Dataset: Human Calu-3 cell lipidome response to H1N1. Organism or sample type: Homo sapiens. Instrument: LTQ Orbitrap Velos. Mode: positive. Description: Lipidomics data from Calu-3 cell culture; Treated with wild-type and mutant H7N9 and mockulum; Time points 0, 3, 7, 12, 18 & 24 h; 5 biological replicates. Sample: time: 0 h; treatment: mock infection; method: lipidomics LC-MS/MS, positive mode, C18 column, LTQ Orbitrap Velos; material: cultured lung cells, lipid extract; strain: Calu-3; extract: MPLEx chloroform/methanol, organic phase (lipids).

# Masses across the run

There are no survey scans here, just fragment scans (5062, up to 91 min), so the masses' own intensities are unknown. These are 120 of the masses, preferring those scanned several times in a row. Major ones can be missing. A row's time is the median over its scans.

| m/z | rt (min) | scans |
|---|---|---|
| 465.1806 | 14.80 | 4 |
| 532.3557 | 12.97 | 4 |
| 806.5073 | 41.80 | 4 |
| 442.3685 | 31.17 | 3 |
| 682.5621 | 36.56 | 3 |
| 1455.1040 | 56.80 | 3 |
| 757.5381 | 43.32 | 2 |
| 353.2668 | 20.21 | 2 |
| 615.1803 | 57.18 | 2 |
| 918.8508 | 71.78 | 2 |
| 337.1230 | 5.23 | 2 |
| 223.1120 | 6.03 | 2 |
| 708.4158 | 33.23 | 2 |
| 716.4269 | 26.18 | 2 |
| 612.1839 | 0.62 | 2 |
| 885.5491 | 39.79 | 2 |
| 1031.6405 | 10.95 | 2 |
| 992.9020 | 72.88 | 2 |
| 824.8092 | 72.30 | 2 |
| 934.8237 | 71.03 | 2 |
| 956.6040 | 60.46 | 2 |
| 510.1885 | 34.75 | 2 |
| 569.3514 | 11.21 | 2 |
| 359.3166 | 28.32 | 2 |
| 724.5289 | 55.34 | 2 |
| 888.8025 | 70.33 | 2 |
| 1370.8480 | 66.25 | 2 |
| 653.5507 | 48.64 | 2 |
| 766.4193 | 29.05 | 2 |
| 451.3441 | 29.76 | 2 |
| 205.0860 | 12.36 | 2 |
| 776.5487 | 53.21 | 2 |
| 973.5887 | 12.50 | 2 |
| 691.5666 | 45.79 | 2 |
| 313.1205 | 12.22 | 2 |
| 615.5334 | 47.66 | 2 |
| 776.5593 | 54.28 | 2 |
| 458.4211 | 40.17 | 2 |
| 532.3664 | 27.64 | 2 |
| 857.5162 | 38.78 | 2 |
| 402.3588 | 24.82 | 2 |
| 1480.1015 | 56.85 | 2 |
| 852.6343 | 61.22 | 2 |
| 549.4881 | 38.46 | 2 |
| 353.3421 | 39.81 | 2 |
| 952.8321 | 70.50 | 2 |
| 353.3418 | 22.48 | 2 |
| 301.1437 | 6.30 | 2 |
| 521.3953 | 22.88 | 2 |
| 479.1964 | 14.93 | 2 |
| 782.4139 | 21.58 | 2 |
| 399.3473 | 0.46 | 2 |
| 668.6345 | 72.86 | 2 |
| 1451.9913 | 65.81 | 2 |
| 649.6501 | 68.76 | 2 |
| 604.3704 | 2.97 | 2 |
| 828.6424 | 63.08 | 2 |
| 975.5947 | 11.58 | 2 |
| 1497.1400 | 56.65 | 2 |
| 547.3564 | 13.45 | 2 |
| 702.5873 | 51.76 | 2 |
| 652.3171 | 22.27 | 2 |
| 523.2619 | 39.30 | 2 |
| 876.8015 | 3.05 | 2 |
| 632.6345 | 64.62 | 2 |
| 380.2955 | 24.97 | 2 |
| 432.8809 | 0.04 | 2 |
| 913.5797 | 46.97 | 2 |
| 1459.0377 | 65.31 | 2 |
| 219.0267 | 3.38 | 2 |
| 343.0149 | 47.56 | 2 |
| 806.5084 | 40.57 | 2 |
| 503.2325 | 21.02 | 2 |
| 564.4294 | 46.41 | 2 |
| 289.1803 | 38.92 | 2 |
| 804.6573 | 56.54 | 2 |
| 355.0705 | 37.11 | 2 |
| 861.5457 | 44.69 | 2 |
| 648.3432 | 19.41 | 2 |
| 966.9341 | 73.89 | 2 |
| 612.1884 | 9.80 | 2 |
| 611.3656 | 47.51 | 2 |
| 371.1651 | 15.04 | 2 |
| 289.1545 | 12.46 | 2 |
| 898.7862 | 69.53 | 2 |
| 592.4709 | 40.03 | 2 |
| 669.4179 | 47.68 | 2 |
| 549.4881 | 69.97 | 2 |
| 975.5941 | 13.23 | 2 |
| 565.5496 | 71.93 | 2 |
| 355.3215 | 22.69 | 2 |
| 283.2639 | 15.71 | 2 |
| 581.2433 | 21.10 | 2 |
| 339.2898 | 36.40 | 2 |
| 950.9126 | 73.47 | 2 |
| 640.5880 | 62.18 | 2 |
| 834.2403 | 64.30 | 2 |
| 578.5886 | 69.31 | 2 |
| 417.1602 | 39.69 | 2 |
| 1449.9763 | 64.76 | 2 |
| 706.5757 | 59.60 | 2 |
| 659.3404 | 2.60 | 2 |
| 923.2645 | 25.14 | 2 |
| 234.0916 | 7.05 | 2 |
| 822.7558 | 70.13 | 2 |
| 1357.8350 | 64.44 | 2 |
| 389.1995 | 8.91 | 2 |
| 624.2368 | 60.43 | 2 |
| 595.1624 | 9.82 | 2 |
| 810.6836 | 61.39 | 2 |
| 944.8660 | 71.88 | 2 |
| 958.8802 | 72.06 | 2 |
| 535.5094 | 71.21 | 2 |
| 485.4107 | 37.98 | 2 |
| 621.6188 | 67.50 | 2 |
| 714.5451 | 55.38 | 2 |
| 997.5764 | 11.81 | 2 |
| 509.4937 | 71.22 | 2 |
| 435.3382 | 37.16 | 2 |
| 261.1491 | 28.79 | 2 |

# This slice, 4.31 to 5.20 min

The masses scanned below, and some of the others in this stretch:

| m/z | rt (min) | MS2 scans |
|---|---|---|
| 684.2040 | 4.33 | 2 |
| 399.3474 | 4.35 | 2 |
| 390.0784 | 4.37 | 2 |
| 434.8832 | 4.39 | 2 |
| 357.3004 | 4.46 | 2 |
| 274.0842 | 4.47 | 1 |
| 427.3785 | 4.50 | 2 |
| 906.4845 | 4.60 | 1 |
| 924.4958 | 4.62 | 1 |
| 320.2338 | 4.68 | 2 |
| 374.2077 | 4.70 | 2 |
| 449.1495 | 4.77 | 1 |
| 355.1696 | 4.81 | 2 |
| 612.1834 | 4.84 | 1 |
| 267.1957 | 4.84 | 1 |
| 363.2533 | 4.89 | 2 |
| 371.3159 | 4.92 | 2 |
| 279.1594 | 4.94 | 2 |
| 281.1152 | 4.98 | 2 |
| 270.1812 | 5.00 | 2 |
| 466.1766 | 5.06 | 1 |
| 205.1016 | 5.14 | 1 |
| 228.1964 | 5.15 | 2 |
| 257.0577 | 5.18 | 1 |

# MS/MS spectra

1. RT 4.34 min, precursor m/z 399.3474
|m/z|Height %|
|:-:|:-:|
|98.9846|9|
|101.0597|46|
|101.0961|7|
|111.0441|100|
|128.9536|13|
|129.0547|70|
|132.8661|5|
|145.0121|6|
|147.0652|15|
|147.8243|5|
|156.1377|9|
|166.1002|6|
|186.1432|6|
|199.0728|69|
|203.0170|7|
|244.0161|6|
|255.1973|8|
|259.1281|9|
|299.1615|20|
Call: Ion C24H47O4+, likely [M+H]+ of C24H46O4; structure open. Likely class: Fatty Acyls.
Possible structures for C24H46O4 [M+H]+ (probability): bis(7-methyloctyl) hexanedioate, CC(C)CCCCCCOC(=O)CCCCC(=O)OCCCCCCC(C)C 13%; bis(3,5,5-trimethylhexyl) hexanedioate, CC(CCOC(=O)CCCCC(=O)OCCC(C)CC(C)(C)C)CC(C)(C)C 5%; dinonyl hexanedioate, CCCCCCCCCOC(=O)CCCCC(=O)OCCCCCCCCC 4%; other 78%
Annotated peaks: 101.0597 = C5H9O2+; 101.0961 = C6H13O+; 111.0441 = C6H7O2+; 129.0547 = C6H9O3+; 147.0652 = C6H11O4+

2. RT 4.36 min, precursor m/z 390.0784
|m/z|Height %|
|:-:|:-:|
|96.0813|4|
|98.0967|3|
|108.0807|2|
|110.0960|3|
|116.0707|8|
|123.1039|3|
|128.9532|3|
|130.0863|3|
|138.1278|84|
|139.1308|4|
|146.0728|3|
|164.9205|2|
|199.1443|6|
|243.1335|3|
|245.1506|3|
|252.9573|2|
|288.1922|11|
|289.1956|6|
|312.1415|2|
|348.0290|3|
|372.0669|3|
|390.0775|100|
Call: Low-mass fragments fit 138.1278 C9H16N+, 116.0707 C5H10NO2+, 96.0813 C6H10N+. No confident formula. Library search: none.

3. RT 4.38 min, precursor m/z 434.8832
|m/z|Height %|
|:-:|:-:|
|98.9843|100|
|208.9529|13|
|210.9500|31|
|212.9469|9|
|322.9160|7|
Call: Likely inorganic or metal-containing ion.

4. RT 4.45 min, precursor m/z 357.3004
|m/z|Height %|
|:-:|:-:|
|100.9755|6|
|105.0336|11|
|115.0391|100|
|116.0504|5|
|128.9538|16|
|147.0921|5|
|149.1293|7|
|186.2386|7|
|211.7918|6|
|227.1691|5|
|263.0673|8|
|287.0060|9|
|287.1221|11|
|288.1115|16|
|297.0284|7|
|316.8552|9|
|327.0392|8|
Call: Ion C21H41O4+, likely [M+H]+ of C21H40O4; structure open. Likely class: Fatty Acyls. This scan alone may not settle the call.
Annotated peaks: 105.0336 = C7H5O+; 115.0391 = C5H7O3+

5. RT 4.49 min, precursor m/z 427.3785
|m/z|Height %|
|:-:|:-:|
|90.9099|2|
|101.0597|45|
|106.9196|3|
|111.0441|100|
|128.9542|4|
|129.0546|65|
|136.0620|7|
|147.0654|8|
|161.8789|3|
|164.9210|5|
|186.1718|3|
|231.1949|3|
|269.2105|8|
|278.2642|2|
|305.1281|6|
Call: Ion C26H51O4+, likely [M+H]+ of C26H50O4; structure open. Likely class: Fatty Acyls.
Possible structures for C26H50O4 [M+H]+ (probability): bis(8-methylnonyl) hexanedioate, CC(C)CCCCCCCOC(=O)CCCCC(=O)OCCCCCCCC(C)C 21%; didecyl hexanedioate, CCCCCCCCCCOC(=O)CCCCC(=O)OCCCCCCCCCC 8%; bis(5-methyl-2-propan-2-ylhexyl) hexanedioate, CC(C)CCC(COC(=O)CCCCC(=O)OCC(CCC(C)C)C(C)C)C(C)C 3%; other 68%
Annotated peaks: 101.0597 = C5H9O2+; 111.0441 = C6H7O2+; 129.0546 = C6H9O3+; 147.0654 = C6H11O4+; 269.2105 = C16H29O3+

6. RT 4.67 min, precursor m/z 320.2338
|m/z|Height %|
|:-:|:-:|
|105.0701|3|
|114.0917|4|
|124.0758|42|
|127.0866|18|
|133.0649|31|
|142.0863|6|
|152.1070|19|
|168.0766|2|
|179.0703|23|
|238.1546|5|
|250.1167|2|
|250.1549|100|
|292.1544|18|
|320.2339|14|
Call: Tentative composition C18H30N3O2+.
Annotated peaks: 124.0758 = C7H10NO+; 127.0866 = C6H11N2O+; 133.0649 = C9H9O+; 142.0863 = C7H12NO2+; 152.1070 = C9H14NO+; 238.1546 = C12H20N3O2+ (C6H10 lost); 250.1549 = C13H20N3O2+ (C5H10 lost); 320.2339 = C18H30N3O2+ (precursor)

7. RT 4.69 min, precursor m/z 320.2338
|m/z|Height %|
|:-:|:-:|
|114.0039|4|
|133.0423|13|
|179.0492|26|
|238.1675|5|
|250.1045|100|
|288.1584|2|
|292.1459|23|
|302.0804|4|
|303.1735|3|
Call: Tentative composition C18H30N3O2+. This scan alone may not settle the call. Much of the strong signal is not assigned to this ion.

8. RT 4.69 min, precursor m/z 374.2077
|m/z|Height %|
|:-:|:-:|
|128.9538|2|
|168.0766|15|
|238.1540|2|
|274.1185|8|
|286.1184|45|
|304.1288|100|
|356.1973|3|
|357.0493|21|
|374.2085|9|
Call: Formula C20H27N3O4 ([M+H]+), rings plus double bonds: 9. No structure assigned.
Annotated peaks: 168.0766 = C7H10N3O2+; 274.1185 = C14H16N3O3+; 286.1184 = C15H16N3O3+ (C5H12O lost); 304.1288 = C15H18N3O4+ (C5H10 lost); 374.2085 = C20H28N3O4+ (precursor)

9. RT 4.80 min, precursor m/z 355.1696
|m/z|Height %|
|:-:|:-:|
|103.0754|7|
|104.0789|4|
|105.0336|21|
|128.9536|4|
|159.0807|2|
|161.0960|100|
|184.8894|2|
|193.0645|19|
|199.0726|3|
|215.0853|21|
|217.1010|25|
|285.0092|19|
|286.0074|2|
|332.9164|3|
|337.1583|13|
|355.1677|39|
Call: The ion is best explained as C25H23O2+.
Annotated peaks: 103.0754 = C5H11O2+; 105.0336 = C7H5O+; 161.0960 = C11H13O+; 193.0645 = C14H9O+; 215.0853 = C17H11+; 217.1010 = C17H13+; 337.1583 = C25H21O+ (H2O lost); 355.1677 = C25H23O2+ (precursor)

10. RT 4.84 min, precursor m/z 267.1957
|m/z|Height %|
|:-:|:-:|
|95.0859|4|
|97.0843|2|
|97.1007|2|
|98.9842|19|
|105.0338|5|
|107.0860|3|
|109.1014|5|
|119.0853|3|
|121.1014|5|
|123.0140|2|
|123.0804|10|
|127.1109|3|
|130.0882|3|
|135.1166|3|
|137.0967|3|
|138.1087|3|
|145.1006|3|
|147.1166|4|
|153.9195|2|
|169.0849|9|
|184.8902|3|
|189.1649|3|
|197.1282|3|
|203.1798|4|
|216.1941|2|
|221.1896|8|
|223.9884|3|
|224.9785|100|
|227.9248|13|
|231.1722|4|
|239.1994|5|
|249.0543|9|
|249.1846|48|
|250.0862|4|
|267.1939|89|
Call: Precursor loses H2O to 249.1846. Low-mass fragments fit 123.0804 C8H11O+. No confident formula. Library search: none.

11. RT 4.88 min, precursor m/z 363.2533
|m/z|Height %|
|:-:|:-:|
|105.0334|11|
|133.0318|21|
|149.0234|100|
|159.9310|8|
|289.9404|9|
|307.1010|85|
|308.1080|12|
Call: [M+H]+ of C22H34O4; a weak lead is Diheptyl phthalate, CCCCCCCOC(=O)c1ccccc1C(=O)OCCCCCCC or something close to it.

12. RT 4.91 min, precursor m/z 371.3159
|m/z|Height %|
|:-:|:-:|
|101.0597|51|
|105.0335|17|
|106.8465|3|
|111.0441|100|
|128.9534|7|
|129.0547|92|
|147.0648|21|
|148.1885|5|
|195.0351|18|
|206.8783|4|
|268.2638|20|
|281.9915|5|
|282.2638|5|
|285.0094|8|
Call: [M+H]+ of C22H42O4, probably Di(2-ethylhexyl) adipate, CCCCC(CC)COC(=O)CCCCC(=O)OCC(CC)CCCC. Likely class: Fatty Acyls. This scan alone may not settle the call.
Possible structures for C22H42O4 [M+H]+ (probability): Di(2-ethylhexyl) adipate, CCCCC(CC)COC(=O)CCCCC(=O)OCC(CC)CCCC 70%; Dioctyl adipate, CCCCCCCCOC(=O)CCCCC(=O)OCCCCCCCC 6%; other 24%
Annotated peaks: 101.0597 = C5H9O2+; 105.0335 = C7H5O+; 111.0441 = C6H7O2+; 129.0547 = C6H9O3+; 147.0648 = C6H11O4+

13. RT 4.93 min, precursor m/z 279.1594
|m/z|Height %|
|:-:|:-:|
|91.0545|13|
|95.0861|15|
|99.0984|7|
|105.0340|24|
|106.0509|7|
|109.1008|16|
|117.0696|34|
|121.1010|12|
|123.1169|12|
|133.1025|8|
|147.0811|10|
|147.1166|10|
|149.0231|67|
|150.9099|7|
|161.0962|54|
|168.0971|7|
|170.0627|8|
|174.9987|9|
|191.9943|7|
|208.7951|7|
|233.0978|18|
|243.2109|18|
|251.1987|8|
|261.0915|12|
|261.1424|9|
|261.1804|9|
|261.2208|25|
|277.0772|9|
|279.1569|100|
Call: Composition C16H23O4+; not identified further.
Annotated peaks: 91.0545 = C7H7+; 95.0861 = C7H11+; 105.0340 = C7H5O+; 109.1008 = C8H13+; 117.0696 = C9H9+; 121.1010 = C9H13+; 123.1169 = C9H15+; 147.0811 = C10H11O+; 147.1166 = C11H15+; 149.0231 = C8H5O3+; 161.0962 = C11H13O+; 279.1569 = C16H23O4+ (precursor)

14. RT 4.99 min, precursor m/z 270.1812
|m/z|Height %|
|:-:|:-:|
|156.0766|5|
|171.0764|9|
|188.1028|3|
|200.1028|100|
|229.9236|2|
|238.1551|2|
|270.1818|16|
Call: Tentative formulas, best first: C13H24N3O3+ 0.81. The first would be C13H23N3O3 as [M+H]+. Assuming C13H24N3O3+: peaks explained: 200.1028 C8H14N3O3+, 171.0764 C7H11N2O3+, 156.0766 C6H10N3O2+. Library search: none.

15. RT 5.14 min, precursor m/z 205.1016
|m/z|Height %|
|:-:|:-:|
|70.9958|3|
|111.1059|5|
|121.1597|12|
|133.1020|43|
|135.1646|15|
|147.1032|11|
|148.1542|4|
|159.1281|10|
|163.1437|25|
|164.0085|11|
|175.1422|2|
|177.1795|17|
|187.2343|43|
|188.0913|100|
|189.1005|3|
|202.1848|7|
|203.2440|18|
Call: No confident formula. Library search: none.

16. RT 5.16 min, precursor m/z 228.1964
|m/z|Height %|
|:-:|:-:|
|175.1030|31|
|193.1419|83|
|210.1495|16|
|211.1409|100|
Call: Tentative composition C13H26NO2+. This scan alone may not settle the call. Much of the strong signal is not assigned to this ion.

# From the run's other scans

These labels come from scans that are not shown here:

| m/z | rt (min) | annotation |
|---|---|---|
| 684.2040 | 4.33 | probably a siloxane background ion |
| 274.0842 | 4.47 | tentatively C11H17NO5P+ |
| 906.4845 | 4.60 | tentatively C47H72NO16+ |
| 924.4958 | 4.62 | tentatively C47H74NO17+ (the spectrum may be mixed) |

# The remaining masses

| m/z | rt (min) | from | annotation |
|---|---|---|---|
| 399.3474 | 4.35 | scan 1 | probably C24H46O4 [M+H]+ |
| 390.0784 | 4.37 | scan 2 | no label |
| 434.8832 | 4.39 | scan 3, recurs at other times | probably an inorganic or metal-containing ion (perhaps background, or a peak's tail) |
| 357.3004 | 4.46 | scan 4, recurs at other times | probably C21H40O4 [M+H]+ (perhaps background, or a peak's tail) |
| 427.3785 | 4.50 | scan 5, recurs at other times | probably C26H50O4 [M+H]+ (perhaps background, or a peak's tail) |
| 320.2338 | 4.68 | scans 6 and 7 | tentatively C18H30N3O2+ |
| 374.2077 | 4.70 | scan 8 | probably C20H27N3O4 [M+H]+ |
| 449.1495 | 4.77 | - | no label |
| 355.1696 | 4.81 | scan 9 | C25H23O2+ |
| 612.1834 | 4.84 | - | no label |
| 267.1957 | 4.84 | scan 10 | no label |
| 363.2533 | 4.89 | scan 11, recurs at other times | tentatively Diheptyl phthalate or an isomer, C22H34O4 [M+H]+, usually a lab contaminant (perhaps background, or a peak's tail) |
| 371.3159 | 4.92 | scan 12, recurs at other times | likely Di(2-ethylhexyl) adipate, C22H42O4 [M+H]+, usually a lab contaminant (perhaps background, or a peak's tail) |
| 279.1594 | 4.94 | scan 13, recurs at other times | C16H23O4+ (perhaps background, or a peak's tail) |
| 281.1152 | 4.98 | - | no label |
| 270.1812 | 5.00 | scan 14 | no label |
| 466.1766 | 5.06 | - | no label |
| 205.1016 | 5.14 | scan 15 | no label |
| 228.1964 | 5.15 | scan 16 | tentatively C13H26NO2+ (the spectrum may be mixed) |
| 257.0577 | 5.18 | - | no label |